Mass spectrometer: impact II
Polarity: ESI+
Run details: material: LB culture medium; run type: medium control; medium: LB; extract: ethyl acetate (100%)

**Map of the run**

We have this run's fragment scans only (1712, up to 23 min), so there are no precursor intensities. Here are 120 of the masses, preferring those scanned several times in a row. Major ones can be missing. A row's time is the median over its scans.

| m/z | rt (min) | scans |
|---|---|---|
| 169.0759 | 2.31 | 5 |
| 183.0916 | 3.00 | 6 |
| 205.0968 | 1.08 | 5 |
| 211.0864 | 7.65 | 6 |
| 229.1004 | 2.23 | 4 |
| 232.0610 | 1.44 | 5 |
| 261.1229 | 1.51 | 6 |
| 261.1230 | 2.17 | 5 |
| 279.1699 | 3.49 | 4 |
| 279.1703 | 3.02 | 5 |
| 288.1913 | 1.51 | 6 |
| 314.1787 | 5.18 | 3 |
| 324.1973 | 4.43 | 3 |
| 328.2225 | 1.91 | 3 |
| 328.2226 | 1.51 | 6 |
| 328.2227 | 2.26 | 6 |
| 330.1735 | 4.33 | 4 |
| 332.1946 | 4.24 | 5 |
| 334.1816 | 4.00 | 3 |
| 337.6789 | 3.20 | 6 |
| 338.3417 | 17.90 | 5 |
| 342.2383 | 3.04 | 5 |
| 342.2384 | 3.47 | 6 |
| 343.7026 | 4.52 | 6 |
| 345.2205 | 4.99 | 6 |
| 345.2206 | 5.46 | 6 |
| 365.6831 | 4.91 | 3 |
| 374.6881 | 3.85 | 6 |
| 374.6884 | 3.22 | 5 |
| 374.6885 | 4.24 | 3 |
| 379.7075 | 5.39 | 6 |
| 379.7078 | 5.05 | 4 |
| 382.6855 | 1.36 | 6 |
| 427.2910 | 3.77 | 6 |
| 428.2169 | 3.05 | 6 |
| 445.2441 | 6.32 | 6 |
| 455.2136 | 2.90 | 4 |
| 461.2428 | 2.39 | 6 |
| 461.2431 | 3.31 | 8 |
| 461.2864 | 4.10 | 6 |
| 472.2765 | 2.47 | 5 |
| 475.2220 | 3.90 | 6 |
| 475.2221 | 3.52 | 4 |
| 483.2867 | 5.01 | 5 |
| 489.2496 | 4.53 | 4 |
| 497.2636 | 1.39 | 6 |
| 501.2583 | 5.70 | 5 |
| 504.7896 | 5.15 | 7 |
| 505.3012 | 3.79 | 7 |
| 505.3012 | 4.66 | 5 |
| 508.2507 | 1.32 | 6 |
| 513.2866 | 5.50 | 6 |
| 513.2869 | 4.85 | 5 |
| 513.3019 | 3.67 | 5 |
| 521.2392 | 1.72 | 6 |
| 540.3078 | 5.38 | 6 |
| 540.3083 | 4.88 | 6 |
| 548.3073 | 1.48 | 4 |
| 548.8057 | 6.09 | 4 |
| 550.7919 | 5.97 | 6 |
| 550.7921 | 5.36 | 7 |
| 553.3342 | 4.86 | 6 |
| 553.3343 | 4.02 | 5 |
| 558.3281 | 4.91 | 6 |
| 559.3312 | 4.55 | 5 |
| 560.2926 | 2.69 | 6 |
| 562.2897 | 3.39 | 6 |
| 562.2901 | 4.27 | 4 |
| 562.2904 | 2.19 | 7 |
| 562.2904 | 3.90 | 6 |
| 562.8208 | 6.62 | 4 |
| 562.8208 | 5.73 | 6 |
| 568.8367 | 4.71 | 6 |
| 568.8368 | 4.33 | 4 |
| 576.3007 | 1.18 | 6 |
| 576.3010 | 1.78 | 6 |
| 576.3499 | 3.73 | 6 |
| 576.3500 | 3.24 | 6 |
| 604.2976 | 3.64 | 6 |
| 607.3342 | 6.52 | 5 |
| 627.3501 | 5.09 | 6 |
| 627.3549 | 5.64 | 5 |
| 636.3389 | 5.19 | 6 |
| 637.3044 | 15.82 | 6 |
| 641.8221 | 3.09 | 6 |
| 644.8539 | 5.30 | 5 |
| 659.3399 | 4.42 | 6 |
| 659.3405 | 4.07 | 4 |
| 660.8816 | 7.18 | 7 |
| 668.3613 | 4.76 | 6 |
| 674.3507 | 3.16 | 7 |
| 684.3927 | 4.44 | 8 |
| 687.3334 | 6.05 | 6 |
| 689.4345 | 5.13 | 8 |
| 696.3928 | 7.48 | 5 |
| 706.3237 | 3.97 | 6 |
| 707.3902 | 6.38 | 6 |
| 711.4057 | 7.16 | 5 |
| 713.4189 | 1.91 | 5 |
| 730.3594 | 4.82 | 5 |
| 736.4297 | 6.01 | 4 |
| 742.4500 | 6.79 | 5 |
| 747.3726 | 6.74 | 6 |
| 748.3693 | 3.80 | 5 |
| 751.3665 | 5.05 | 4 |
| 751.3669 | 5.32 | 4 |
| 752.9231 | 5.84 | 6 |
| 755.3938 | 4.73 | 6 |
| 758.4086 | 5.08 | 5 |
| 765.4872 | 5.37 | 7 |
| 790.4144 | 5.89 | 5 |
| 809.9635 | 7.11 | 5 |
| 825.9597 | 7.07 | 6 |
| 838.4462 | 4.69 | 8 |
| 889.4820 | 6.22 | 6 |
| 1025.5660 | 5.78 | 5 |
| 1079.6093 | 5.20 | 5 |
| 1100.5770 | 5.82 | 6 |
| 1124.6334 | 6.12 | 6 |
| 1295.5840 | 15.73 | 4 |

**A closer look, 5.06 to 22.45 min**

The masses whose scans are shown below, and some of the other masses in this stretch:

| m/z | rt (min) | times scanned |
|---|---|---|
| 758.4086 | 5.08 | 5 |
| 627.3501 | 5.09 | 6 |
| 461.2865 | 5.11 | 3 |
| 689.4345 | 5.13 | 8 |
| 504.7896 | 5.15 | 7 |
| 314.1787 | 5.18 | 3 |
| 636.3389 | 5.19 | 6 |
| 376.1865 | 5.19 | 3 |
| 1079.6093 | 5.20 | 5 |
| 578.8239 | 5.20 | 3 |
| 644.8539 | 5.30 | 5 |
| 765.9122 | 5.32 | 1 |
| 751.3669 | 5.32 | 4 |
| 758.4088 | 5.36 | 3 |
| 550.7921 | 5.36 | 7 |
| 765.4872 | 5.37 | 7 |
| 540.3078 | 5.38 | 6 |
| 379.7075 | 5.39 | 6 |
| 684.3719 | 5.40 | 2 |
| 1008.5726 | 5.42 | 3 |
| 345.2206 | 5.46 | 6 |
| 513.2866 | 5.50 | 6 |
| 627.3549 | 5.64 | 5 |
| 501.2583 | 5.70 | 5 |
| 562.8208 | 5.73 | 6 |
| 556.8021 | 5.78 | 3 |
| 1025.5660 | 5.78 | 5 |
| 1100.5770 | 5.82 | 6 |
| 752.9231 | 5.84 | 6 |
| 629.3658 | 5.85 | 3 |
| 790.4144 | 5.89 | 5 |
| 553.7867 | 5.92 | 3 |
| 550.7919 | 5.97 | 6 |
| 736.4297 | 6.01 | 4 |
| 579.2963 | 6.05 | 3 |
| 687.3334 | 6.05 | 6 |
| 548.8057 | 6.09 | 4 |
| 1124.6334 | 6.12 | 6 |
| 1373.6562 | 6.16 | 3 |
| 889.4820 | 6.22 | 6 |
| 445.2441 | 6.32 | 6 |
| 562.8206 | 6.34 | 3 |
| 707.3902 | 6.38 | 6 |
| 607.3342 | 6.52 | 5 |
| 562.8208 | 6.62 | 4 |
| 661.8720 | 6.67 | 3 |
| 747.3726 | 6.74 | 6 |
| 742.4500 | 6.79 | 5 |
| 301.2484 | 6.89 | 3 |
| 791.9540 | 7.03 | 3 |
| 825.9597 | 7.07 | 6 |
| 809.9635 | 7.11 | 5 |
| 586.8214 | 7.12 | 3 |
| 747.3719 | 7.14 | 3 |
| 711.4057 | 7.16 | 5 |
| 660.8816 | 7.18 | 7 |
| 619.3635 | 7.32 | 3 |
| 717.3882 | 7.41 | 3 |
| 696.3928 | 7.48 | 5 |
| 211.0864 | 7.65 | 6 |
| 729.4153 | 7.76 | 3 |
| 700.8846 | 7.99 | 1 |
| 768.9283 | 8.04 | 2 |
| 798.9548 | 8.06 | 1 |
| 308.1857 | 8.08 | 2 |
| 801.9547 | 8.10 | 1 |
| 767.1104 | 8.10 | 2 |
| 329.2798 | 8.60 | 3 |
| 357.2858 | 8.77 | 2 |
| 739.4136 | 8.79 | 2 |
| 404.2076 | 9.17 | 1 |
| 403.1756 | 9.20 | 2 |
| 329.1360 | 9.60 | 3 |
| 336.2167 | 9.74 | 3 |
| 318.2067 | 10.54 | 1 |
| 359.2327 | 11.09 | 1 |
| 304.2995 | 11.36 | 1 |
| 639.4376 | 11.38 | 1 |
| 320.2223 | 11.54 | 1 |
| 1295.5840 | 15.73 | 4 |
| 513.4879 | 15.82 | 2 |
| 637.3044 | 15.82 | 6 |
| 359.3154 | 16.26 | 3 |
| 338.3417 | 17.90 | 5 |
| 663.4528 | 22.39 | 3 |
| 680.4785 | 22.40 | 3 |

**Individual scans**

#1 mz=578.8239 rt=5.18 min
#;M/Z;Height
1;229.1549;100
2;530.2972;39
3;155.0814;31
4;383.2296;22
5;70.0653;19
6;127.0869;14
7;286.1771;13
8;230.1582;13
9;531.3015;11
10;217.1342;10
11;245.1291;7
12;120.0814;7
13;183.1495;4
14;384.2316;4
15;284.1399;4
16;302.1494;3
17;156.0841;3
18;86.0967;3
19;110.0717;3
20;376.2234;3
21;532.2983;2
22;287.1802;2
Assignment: Low-mass fragments fit 127.0869 C6H11N2O+, 70.0653 C4H8N+. Commonly read as 70.0653 (proline immonium), though other structures fit.

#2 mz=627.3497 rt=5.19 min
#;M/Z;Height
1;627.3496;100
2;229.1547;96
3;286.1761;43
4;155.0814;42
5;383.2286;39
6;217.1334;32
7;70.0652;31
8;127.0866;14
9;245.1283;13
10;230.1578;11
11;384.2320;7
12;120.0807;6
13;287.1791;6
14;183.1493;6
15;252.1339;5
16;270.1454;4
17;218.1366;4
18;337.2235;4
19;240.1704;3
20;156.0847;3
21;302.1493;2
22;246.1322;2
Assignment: Likely Isoleucine, L-prolyl-phenylalanyl-prolylglycyl-prolyl-, CCC(C)C(NC(=O)C1CCCN1C(=O)CNC(=O)C1CCCN1C(=O)C(Cc1ccccc1)NC(=O)C1CCCN1)C(=O)O or a close isomer (C32H46N6O7, [M+H]+). Confidence 0.71. Class: Polypeptides.
Fragment ions:
  70.0652: C4H8N+
  127.0866: C6H11N2O+
  155.0814: C7H11N2O2+
  217.1334: C13H17N2O+
  245.1283: C14H17N2O2+
  252.1339: C12H18N3O3+
  270.1454: C12H20N3O4+
  286.1761: C13H24N3O4+
  383.2286: C18H31N4O5+
  627.3496: precursor

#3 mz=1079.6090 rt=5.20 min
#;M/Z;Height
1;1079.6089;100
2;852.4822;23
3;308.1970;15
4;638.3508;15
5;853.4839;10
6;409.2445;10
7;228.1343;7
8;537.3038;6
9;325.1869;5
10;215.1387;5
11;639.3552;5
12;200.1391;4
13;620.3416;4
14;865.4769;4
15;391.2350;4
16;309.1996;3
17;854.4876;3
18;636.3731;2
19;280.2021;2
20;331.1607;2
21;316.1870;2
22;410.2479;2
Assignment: [M+H]+ of C49H82N12O15; a weak lead is CCC(C)C(NC(=O)C(N)CC(N)=O)C(=O)N1CCCC1C(=O)N1CCCC1C(=O)NC(CC(C)C)C(=O)NC(C(=O)NC(CCC(N)=O)C(=O)NC(C(=O)N1CCCC1C(=O)NC(C(=O)O)C(C)C)C(C)O)C(C)O or something close to it. Confidence 0.51. Class: Polypeptides.
Chance of each structure for C49H82N12O15 [M+H]+:
  CCC(C)C(NC(=O)C(N)CC(N)=O)C(=O)N1CCCC1C(=O)N1CCCC1C(=O)NC(CC(C)C)C(=O)NC(C(=O)NC(CCC(N)=O)C(=O)NC(C(=O)N1CCCC1C(=O)NC(C(=O)O)C(C)C)C(C)O)C(C)O: 0.23
  not listed: 0.77
Fragment ions:
  200.1391: C9H18N3O2+
  215.1387: C10H19N2O3+
  228.1343: C10H18N3O3+
  280.2021: C15H26N3O2+
  308.1970: C16H26N3O3+
  1079.6089: precursor

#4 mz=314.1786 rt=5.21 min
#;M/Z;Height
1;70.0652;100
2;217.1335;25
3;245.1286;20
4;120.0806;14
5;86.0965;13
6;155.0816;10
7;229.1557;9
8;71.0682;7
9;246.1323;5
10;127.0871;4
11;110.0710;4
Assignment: Formula candidates: C16H28NO3S+, score 0.34. Low-mass fragments fit 86.0965 C5H12N+, 70.0652 C4H8N+. Commonly read as 70.0652 (proline immonium), though other structures fit.

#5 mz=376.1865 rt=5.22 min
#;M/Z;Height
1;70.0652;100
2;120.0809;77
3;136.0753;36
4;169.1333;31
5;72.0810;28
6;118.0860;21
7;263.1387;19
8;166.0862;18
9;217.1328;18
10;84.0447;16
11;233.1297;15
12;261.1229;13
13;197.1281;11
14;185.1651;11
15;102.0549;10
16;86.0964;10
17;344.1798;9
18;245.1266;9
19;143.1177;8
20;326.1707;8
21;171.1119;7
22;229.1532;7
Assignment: C19H26N3O5+; most likely C19H25N3O5 as [M+H]+. No structure assigned. Confidence 0.89.
Fragment ions:
  70.0652: C4H8N+
  72.0810: C4H10N+
  84.0447: C4H6NO+
  86.0964: C5H12N+
  102.0549: C4H8NO2+
  118.0860: C5H12NO2+
  136.0753: C8H10NO+
  143.1177: C7H15N2O+
  166.0862: C9H12NO2+
  169.1333: C9H17N2O+
  171.1119: C8H15N2O2+
  185.1651: C10H21N2O+
  197.1281: C10H17N2O2+
  217.1328: C13H17N2O+
  233.1297: C13H17N2O2+
  261.1229: C14H17N2O3+
  263.1387: C14H19N2O3+
  326.1707: C15H24N3O5+

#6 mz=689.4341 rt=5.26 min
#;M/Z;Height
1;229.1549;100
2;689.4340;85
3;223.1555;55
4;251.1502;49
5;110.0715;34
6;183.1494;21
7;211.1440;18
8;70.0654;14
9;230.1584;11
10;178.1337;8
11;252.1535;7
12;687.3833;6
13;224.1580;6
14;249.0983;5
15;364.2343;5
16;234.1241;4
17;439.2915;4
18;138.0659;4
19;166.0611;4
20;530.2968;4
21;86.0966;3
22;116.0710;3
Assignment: [M+H]+ of C34H56N8O7; a weak lead is CC(C)CC(NC(=O)C1CCCN1C(=O)C(CC(C)C)NC(=O)C1CCCN1C(=O)C(CC(C)C)NC(=O)C(N)Cc1cnc[nH]1)C(=O)O or something close to it. Confidence 0.51.
Chance of each structure for C34H56N8O7 [M+H]+:
  CC(C)CC(NC(=O)C1CCCN1C(=O)C(CC(C)C)NC(=O)C1CCCN1C(=O)C(CC(C)C)NC(=O)C(N)Cc1cnc[nH]1)C(=O)O: 0.31
  CC(C)CC(N)C(=O)NC(Cc1cnc[nH]1)C(=O)NC(CC(C)C)C(=O)N1CCCC1C(=O)NC(CC(C)C)C(=O)N1CCCC1C(=O)O: 0.04
  not listed: 0.65
Fragment ions:
  70.0654: C4H8N+
  110.0715: C5H8N3+
  138.0659: C6H8N3O+
  178.1337: C10H16N3+
  211.1440: C11H19N2O2+
  223.1555: C11H19N4O+
  234.1241: C12H16N3O2+
  249.0983: C11H13N4O3+
  689.4340: precursor

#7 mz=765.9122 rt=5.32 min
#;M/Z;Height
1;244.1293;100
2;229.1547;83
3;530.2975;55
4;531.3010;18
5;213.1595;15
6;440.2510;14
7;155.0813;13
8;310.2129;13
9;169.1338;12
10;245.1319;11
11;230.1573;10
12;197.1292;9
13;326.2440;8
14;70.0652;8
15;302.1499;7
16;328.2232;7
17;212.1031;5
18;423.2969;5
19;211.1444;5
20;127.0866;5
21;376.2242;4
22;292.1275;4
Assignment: Low-mass fragments fit 169.1338 C9H17N2O+, 70.0652 C4H8N+.

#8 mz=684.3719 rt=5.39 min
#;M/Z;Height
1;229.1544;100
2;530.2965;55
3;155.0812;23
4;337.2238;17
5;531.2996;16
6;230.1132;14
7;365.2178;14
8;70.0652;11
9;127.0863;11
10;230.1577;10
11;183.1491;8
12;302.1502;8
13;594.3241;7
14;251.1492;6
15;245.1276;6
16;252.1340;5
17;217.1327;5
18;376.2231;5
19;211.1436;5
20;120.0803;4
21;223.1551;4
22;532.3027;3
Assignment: C34H50N7O8+; most likely C34H49N7O8 as [M+H]+. No structure assigned. Confidence 0.89. Class: Polypeptides.
Fragment ions:
  70.0652: C4H8N+
  127.0863: C6H11N2O+
  155.0812: C7H11N2O2+
  211.1436: C11H19N2O2+
  217.1327: C13H17N2O+
  230.1132: C9H16N3O4+
  245.1276: C14H17N2O2+
  252.1340: C12H18N3O3+
  302.1502: C16H20N3O3+
  530.2965: C27H40N5O6+
  594.3241: C27H44N7O8+

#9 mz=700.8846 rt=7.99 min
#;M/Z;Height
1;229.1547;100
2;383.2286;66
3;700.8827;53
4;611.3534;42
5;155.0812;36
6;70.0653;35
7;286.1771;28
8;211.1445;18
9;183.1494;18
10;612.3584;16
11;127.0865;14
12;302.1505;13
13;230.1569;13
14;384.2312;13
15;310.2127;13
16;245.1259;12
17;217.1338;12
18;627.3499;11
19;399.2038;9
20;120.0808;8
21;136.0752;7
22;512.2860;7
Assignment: Low-mass fragments fit 70.0653 C4H8N+. Commonly read as 70.0653 (proline immonium), though other structures fit.

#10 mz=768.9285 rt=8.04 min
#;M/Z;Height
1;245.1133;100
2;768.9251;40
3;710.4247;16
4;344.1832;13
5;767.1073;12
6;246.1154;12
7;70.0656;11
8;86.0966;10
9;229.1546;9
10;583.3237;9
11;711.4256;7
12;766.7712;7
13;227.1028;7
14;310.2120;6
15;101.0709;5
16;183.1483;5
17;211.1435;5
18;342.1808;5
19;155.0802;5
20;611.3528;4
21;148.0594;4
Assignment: Low-mass fragments fit 101.0709 C4H9N2O+, 86.0966 C5H12N+, 70.0656 C4H8N+.

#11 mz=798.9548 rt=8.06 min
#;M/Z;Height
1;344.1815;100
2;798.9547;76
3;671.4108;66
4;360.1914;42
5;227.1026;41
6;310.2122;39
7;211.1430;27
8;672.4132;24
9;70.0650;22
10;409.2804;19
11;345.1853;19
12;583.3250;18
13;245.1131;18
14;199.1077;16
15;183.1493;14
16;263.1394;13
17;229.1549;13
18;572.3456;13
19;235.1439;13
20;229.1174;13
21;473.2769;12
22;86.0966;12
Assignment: Low-mass fragments fit 86.0966 C5H12N+, 70.0650 C4H8N+. Commonly read as 70.0650 (proline immonium), though other structures fit.

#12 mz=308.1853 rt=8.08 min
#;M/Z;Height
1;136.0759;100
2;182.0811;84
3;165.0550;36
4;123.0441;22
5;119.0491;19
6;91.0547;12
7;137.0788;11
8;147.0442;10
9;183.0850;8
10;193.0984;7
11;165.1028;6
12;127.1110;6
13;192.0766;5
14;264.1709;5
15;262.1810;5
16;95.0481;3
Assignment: C17H25NO4, seen as [M+H]+. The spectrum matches Tyr-C8:0, CCCCCCCC(=O)NC(Cc1ccc(O)cc1)C(=O)O (MSI level 2). Belongs to Organic acids and derivatives / Carboxylic acids and derivatives.
Fragment ions:
  91.0547: C7H7+ benzyl/tropylium
  119.0491: C8H7O+
  123.0441: C7H7O2+
  127.1110: C8H15O+ from *C(=O)CCCCCCC
  136.0759: C8H10NO+ tyrosine immonium
  147.0442: C9H7O2+
  165.0550: C9H9O3+ from *C(Cc1ccc(O)cc1)C(=O)O
  182.0811: C9H12NO3+ from *NC(Cc1ccc(O)cc1)C(=O)O
  262.1810: C16H24NO2+

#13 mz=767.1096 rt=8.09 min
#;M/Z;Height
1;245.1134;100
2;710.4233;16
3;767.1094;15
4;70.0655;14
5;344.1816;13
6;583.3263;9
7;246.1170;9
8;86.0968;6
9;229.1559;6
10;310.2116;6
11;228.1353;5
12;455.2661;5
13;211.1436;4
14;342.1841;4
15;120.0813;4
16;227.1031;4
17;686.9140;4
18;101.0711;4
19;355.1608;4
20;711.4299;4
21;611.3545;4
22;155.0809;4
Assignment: Low-mass fragments fit 86.0968 C5H12N+, 70.0655 C4H8N+.

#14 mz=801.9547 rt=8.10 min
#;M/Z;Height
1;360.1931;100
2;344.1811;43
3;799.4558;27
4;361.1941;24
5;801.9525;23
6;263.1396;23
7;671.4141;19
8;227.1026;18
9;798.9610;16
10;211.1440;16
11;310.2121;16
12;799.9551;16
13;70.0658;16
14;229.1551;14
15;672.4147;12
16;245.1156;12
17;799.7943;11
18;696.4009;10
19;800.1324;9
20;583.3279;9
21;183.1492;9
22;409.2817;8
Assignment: Low-mass fragments fit 70.0658 C4H8N+. Commonly read as 70.0658 (proline immonium), though other structures fit.

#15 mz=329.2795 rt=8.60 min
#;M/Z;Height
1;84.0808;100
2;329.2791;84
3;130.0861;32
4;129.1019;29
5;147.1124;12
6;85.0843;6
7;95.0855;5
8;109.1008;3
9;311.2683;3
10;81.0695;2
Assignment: [M+H]+ of C18H36N2O3; a weak lead is Lauroyl Lysine, CCCCCCCCCCCC(=O)NCCCCC(N)C(=O)O or something close to it. Confidence 0.63.
Fragment ions:
  84.0808: C5H10N+
  95.0855: C7H11+
  129.1019: C6H13N2O+
  130.0861: C6H12NO2+
  147.1124: C6H15N2O2+
  329.2791: precursor

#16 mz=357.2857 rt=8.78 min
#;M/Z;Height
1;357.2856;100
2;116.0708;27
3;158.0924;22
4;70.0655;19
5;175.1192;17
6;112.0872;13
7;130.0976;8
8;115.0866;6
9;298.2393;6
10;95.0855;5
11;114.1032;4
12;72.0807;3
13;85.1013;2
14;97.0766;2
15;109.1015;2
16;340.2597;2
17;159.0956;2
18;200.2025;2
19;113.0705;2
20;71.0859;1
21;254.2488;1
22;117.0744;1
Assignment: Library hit: Arg-C12:0; C18H36N4O3; [M+H]+; CCCCCCCCCCCC(=O)NC(CCCN=C(N)N)C(=O)O. The spectrum does not place double bonds or branches.
Fragment ions:
  70.0655: C4H8N+
  71.0859: C5H11+
  72.0807: C4H10N+
  85.1013: C6H13+
  95.0855: C7H11+
  97.0766: C5H9N2+
  109.1015: C8H13+
  112.0872: C5H10N3+
  113.0705: C5H9N2O+
  114.1032: C5H12N3+
  115.0866: C5H11N2O+
  116.0708: C5H10NO2+
  130.0976: C5H12N3O+
  158.0924: C6H12N3O2+
  175.1192: C6H15N4O2+
  254.2488: C16H32NO+
  340.2597: C18H34N3O3+
  357.2856: precursor

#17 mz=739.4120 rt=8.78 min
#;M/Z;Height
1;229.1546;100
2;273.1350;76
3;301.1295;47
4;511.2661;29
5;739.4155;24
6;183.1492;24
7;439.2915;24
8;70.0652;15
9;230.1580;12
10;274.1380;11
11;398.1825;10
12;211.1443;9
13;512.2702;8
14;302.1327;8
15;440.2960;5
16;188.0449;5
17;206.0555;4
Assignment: C37H55N8O8+; most likely C37H54N8O8 as [M+H]+. No structure assigned. Confidence 0.84. Class: Carboxylic acids and derivatives.
Fragment ions:
  70.0652: C4H8N+
  188.0449: C9H6N3O2+
  211.1443: C11H19N2O2+
  273.1350: C14H17N4O2+
  511.2661: C26H35N6O5+
  739.4155: precursor

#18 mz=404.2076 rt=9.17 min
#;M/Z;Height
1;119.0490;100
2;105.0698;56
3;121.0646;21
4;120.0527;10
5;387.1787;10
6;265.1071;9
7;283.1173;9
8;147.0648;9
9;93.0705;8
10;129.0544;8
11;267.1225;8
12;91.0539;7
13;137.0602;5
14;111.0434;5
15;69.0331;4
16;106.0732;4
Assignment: C22H30NO6+; most likely C22H26O6 as [M+NH4]+. No structure assigned. Confidence 0.99.
Chance of each structure for C22H26O6 [M+NH4]+:
  Cc1ccc(C2OC3COC(c4ccc(C)cc4)OC3C(C(O)CO)O2)cc1: 0.44
  Cc1ccc(C2OCC(C(O)C(O)C3COC(c4ccc(C)cc4)O3)O2)cc1: 0.07
  Cc1ccc(C2OCC(C3OC(c4ccc(C)cc4)OC3C(O)CO)O2)cc1: 0.04
  Cc1cccc(C2OC3COC(c4cccc(C)c4)OC3C(C(O)CO)O2)c1: 0.03
  not listed: 0.42
Fragment ions:
  69.0331: C4H5O+
  91.0539: C7H7+
  93.0705: C7H9+
  105.0698: C8H9+
  111.0434: C6H7O2+
  119.0490: C8H7O+
  121.0646: C8H9O+
  129.0544: C6H9O3+
  137.0602: C8H9O2+
  147.0648: C6H11O4+
  265.1071: C14H17O5+
  267.1225: C14H19O5+
  283.1173: C14H19O6+
  387.1787: C22H27O6+

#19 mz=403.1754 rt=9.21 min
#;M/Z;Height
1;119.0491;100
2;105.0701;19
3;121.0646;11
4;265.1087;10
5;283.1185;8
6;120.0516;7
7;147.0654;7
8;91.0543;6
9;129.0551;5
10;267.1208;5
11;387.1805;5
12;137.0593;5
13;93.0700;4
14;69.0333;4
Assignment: C22H27O7+; most likely C22H26O7 as [M+H]+. No structure assigned. Confidence 0.96.
Chance of each structure for C22H26O7 [M+H]+:
  Cc1ccc(C2OC3COC(c4ccc(CO)cc4)OC3C(C(O)CO)O2)cc1 (in silico): 0.06
  Cc1ccc(C2OCC3OC(c4ccc(CO)cc4)OC(C(O)CO)C3O2)cc1 (in silico): 0.04
  Cc1ccc(C(=O)OCC(O)C(O)C(O)C2COC(c3ccc(C)cc3)O2)cc1 (in silico): 0.04
  not listed: 0.86
Fragment ions:
  91.0543: C7H7+
  105.0701: C8H9+
  119.0491: C8H7O+
  121.0646: C8H9O+
  129.0551: C6H9O3+
  137.0593: C8H9O2+
  147.0654: C6H11O4+
  283.1185: C14H19O6+

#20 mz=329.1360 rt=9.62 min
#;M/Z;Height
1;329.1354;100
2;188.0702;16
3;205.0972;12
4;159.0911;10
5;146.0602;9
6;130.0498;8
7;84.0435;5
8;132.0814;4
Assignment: Formula candidates: C15H17N6O3+, score 0.18. Low-mass fragments fit 159.0911 C10H11N2+, 132.0814 C9H10N+, 130.0498 C5H8NO3+. Commonly read as 159.0911 (tryptophan immonium), though other structures fit.

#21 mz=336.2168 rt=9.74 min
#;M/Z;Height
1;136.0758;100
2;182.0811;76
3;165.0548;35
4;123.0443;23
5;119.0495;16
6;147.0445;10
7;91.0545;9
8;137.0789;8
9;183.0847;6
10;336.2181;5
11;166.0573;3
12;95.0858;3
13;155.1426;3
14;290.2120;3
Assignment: Level 2: C10:0 N-Acyl Tyrosine | C19H29NO4 | [M+H]+ | CCCCCCCCCC(=O)NC(Cc1ccc(O)cc1)C(=O)O.
Fragment ions:
  91.0545: C7H7+ benzyl/tropylium
  95.0858: C7H11+
  119.0495: C8H7O+
  123.0443: C7H7O2+
  136.0758: C8H10NO+ tyrosine immonium
  147.0445: C9H7O2+
  155.1426: C10H19O+ from *C(=O)CCCCCCCCC
  165.0548: C9H9O3+ from *C(Cc1ccc(O)cc1)C(=O)O
  182.0811: C9H12NO3+ from *NC(Cc1ccc(O)cc1)C(=O)O
  290.2120: C18H28NO2+
  336.2181: precursor

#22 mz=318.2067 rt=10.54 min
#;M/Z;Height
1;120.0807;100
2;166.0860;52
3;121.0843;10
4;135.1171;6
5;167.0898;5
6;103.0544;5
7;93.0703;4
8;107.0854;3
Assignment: Composition C19H28NO3+; not identified further. Confidence 1.00.
Fragment ions:
  93.0703: C7H9+
  103.0544: C8H7+
  135.1171: C10H15+
  166.0860: C9H12NO2+

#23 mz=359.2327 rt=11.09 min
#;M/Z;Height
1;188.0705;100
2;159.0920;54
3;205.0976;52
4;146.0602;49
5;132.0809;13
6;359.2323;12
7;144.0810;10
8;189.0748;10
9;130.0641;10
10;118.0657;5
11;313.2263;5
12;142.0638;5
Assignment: Level 2: C10:0 N-Acyl Tryptophan | C21H30N2O3 | [M+H]+ | CCCCCCCCCC(=O)NC(Cc1c[nH]c2ccccc12)C(=O)O A positional isomer or stereoisomer could give the same spectrum.
Fragment ions:
  118.0657: C8H8N+ from *c1c[nH]c2ccccc12
  132.0809: C9H10N+ from *Cc1c[nH]c2ccccc12
  144.0810: C10H10N+
  146.0602: C9H8NO+
  159.0920: C10H11N2+ tryptophan immonium
  188.0705: C11H10NO2+ from *C(Cc1c[nH]c2ccccc12)C(=O)O
  205.0976: C11H13N2O2+ from *NC(Cc1c[nH]c2ccccc12)C(=O)O
  313.2263: C20H29N2O+
  359.2323: precursor

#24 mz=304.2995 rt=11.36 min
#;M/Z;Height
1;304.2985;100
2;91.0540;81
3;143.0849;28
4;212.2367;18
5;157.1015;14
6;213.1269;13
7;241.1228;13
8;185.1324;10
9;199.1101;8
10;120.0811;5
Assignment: Composition C21H38N+; not identified further. Confidence 1.00.
Fragment ions:
  91.0540: C7H7+
  212.2367: C14H30N+
  304.2985: precursor

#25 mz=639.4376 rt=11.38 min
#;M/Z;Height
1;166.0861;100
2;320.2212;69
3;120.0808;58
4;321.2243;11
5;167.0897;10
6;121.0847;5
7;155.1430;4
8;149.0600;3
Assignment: Composition C38H59N2O6+; not identified further. Confidence 0.97. Class: Carboxylic acids and derivatives.
Fragment ions:
  155.1430: C10H19O+
  166.0861: C9H12NO2+
  320.2212: C19H30NO3+

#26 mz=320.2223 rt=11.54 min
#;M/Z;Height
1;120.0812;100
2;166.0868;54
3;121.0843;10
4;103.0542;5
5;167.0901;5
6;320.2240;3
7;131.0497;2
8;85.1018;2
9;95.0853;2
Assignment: [M+H]+, C19H29NO3, CCCCCCCCCC(=O)NC(Cc1ccccc1)C(=O)O, Phe-C10:0 [level 2].
Fragment ions:
  85.1018: C6H13+
  95.0853: C7H11+
  103.0542: C8H7+
  131.0497: C9H7O+
  166.0868: C9H12NO2+ from *NC(Cc1ccccc1)C(=O)O
  320.2240: precursor

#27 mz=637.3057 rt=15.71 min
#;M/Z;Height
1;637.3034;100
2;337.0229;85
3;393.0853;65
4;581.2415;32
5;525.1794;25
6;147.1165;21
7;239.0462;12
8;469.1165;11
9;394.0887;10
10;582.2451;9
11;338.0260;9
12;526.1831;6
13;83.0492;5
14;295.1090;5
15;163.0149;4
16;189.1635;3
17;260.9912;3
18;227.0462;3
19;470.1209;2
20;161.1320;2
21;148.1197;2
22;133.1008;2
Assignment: Best ion formula, uncertain: C33H51O8P2+. Confidence 0.58.
Chance of each structure for C33H50O8P2 [M+H]+:
  CC(C)(C)c1ccc(OP2(=O)OCC3(CO2)COP(=O)(Oc2ccc(C(C)(C)C)cc2C(C)(C)C)OC3)c(C(C)(C)C)c1: 0.47
  not listed: 0.53
Fragment ions:
  83.0492: C5H7O+
  147.1165: C11H15+
  163.0149: C5H8O4P+
  239.0462: C11H12O4P+
  295.1090: C15H20O4P+
  337.0229: C11H15O8P2+
  393.0853: C15H23O8P2+
  469.1165: C21H27O8P2+
  525.1794: C25H35O8P2+
  581.2415: C29H43O8P2+
  637.3034: precursor

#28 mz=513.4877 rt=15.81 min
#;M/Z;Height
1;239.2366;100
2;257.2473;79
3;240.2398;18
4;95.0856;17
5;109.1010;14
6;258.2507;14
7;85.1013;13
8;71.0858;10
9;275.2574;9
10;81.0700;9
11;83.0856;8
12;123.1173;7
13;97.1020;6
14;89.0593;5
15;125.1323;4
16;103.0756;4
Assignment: Composition C32H65O4+; not identified further. Confidence 1.00.
Fragment ions:
  71.0858: C5H11+
  81.0700: C6H9+
  83.0856: C6H11+
  85.1013: C6H13+
  95.0856: C7H11+
  97.1020: C7H13+
  109.1010: C8H13+
  123.1173: C9H15+
  125.1323: C9H17+
  239.2366: C16H31O+
  257.2473: C16H33O2+
  275.2574: C16H35O3+

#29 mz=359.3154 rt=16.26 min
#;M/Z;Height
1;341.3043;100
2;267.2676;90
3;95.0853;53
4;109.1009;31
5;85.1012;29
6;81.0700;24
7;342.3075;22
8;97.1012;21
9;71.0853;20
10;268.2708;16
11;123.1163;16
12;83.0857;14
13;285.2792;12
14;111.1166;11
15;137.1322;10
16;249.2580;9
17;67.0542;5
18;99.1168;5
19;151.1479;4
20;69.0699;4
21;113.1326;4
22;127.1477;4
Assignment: Level 3: C21H42O4 | [M+H]+ | MG 18:0 or isomer.
Fragment ions:
  67.0542: C5H7+
  69.0699: C5H9+
  71.0853: C5H11+
  81.0700: C6H9+
  83.0857: C6H11+
  85.1012: C6H13+
  95.0853: C7H11+
  97.1012: C7H13+
  99.1168: C7H15+
  109.1009: C8H13+
  111.1166: C8H15+
  123.1163: C9H15+
  137.1322: C10H17+
  151.1479: C11H19+
  249.2580: C18H33+
  267.2676: C18H35O+
  285.2792: C18H37O2+
  341.3043: C21H41O3+

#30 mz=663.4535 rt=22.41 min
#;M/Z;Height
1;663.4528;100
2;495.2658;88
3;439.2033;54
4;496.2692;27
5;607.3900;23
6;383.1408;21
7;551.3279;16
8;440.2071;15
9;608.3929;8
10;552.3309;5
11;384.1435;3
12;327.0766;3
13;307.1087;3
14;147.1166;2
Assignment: Neutral formula C42H63O4P ([M+H]+); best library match Tris(2,4-di-tert-butylphenyl)phosphate, SMILES CC(C)(C)c1ccc(OP(=O)(Oc2ccc(C(C)(C)C)cc2C(C)(C)C)Oc2ccc(C(C)(C)C)cc2C(C)(C)C)c(C(C)(C)C)c1. Compound class: Organic acids and derivatives / Organic phosphoric acids and derivatives.
Fragment ions:
  327.0766: C18H16O4P+
  383.1408: C22H24O4P+
  439.2033: C26H32O4P+
  495.2658: C30H40O4P+
  551.3279: C34H48O4P+
  607.3900: C38H56O4P+
  663.4528: precursor

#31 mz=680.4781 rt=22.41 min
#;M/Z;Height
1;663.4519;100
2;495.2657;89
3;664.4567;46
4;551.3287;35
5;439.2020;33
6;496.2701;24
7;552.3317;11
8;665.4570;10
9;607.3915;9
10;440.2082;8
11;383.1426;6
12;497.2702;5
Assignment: Appears at about the same time as scan 30, and together they fit one molecule, C42H63O4P, as [M+H]+ there and [M+NH4]+ here. [M+NH4]+ of C42H63O4P, probably Tris(2,4-di-tert-butylphenyl)phosphate, CC(C)(C)c1ccc(OP(=O)(Oc2ccc(C(C)(C)C)cc2C(C)(C)C)Oc2ccc(C(C)(C)C)cc2C(C)(C)C)c(C(C)(C)C)c1. Confidence 0.78.
Chance of each structure for C42H63O4P [M+NH4]+:
  Tris(2,4-di-tert-butylphenyl)phosphate, CC(C)(C)c1ccc(OP(=O)(Oc2ccc(C(C)(C)C)cc2C(C)(C)C)Oc2ccc(C(C)(C)C)cc2C(C)(C)C)c(C(C)(C)C)c1: 0.78
  not listed: 0.22
Fragment ions:
  383.1426: C22H24O4P+
  439.2020: C26H32O4P+
  495.2657: C30H40O4P+
  551.3287: C34H48O4P+
  607.3915: C38H56O4P+
  663.4519: C42H64O4P+

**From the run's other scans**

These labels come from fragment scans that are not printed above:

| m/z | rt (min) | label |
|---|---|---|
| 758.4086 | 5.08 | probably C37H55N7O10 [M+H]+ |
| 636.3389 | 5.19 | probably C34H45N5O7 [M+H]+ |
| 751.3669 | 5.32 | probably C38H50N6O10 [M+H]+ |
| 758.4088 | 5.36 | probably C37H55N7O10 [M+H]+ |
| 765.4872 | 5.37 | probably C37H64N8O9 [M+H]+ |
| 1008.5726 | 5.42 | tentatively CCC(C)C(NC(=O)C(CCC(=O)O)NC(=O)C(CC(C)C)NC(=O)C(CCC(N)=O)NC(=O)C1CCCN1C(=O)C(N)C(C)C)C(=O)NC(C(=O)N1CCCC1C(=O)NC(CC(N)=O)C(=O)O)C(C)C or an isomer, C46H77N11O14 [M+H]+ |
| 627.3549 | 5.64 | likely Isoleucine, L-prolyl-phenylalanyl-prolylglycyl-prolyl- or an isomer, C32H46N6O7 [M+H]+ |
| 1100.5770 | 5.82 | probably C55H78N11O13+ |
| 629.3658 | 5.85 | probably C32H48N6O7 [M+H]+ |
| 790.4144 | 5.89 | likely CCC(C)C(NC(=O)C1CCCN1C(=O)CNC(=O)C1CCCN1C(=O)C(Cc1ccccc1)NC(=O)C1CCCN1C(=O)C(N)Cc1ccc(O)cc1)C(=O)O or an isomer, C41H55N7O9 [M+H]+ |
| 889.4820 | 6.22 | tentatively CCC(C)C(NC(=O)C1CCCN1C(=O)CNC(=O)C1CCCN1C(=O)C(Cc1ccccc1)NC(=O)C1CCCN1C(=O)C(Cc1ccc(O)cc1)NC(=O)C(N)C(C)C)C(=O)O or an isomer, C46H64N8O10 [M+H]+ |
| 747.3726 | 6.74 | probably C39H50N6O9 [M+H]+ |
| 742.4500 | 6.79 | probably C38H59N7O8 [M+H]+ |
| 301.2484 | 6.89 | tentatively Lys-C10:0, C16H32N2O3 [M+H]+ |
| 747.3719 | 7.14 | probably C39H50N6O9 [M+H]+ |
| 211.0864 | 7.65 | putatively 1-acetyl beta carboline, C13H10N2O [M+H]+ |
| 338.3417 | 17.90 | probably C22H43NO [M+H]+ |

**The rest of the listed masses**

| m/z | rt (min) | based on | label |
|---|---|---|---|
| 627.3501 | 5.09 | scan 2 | likely Isoleucine, L-prolyl-phenylalanyl-prolylglycyl-prolyl- or an isomer, C32H46N6O7 [M+H]+ |
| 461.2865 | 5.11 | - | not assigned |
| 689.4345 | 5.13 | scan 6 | tentatively CC(C)CC(NC(=O)C1CCCN1C(=O)C(CC(C)C)NC(=O)C1CCCN1C(=O)C(CC(C)C)NC(=O)C(N)Cc1cnc[nH]1)C(=O)O or an isomer, C34H56N8O7 [M+H]+ |
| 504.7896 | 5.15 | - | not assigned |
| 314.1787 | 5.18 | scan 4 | not assigned |
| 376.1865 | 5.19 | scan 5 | probably C19H25N3O5 [M+H]+ |
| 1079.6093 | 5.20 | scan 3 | tentatively CCC(C)C(NC(=O)C(N)CC(N)=O)C(=O)N1CCCC1C(=O)N1CCCC1C(=O)NC(CC(C)C)C(=O)NC(C(=O)NC(CCC(N)=O)C(=O)NC(C(=O)N1CCCC1C(=O)NC(C(=O)O)C(C)C)C(C)O)C(C)O or an isomer, C49H82N12O15 [M+H]+ |
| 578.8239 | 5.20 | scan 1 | not assigned |
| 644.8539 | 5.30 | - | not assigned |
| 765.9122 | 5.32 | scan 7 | not assigned |
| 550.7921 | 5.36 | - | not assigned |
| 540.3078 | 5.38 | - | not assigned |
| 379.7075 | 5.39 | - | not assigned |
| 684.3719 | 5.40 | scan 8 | probably C34H49N7O8 [M+H]+ |
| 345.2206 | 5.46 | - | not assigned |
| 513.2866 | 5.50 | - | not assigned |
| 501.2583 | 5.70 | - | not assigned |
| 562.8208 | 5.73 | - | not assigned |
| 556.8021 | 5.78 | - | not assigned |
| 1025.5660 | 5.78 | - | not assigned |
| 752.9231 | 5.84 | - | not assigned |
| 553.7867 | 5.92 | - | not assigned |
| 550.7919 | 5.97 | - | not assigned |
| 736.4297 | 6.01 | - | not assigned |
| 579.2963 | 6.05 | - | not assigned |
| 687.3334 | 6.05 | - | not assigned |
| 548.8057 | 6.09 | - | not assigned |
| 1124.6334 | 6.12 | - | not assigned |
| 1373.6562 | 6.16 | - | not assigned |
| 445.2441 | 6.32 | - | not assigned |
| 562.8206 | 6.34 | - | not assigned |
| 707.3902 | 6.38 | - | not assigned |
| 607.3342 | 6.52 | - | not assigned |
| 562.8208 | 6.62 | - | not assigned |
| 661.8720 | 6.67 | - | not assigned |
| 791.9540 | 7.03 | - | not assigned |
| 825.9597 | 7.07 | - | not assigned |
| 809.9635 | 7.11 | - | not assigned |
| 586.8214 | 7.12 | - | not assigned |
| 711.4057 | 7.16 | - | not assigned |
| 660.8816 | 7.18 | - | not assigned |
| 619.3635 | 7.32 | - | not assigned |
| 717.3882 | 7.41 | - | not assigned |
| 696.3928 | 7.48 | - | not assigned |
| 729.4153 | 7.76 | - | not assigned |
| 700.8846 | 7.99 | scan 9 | not assigned |
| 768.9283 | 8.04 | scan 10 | not assigned |
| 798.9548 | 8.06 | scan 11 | not assigned |
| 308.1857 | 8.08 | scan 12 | putatively Tyr-C8:0, C17H25NO4 [M+H]+ |
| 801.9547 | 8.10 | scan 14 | not assigned |
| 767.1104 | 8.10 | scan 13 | not assigned |
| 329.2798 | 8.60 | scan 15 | tentatively Lauroyl Lysine or an isomer, C18H36N2O3 [M+H]+ |
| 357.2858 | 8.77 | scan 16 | putatively Arg-C12:0 or an isomer, C18H36N4O3 [M+H]+ |
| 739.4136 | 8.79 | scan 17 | probably C37H54N8O8 [M+H]+ |
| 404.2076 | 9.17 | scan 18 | probably C22H26O6 [M+NH4]+ |
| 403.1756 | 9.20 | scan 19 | probably C22H26O7 [M+H]+ |
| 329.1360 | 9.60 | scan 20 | not assigned |
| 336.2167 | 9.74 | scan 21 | putatively C10:0 N-Acyl Tyrosine, C19H29NO4 [M+H]+ |
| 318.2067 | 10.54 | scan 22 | C19H28NO3+ |
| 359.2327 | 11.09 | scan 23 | putatively C10:0 N-Acyl Tryptophan, C21H30N2O3 [M+H]+ |
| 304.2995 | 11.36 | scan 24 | C21H38N+ |
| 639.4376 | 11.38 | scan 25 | C38H59N2O6+ |
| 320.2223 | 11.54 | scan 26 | putatively Phe-C10:0, C19H29NO3 [M+H]+ |
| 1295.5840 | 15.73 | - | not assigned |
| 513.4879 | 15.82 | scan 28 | C32H65O4+ |
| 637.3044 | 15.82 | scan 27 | tentatively C33H51O8P2+ |
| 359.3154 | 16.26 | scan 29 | tentatively MG 18:0 or an isomer, C21H42O4 [M+H]+ |
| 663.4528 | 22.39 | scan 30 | putatively Tris(2,4-di-tert-butylphenyl)phosphate, C42H63O4P [M+H]+, usually a lab contaminant |
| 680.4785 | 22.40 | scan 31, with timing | probably [M+NH4]+ of the molecule that gives 663.4528 (putatively Tris(2,4-di-tert-butylphenyl)phosphate), usually a lab contaminant |

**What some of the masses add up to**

- At 22.39 min, 2 masses probably come from one molecule, putatively Tris(2,4-di-tert-butylphenyl)phosphate (C42H63O4P), usually a lab contaminant: 663.4528 [M+H]+ and 680.4785 [M+NH4]+.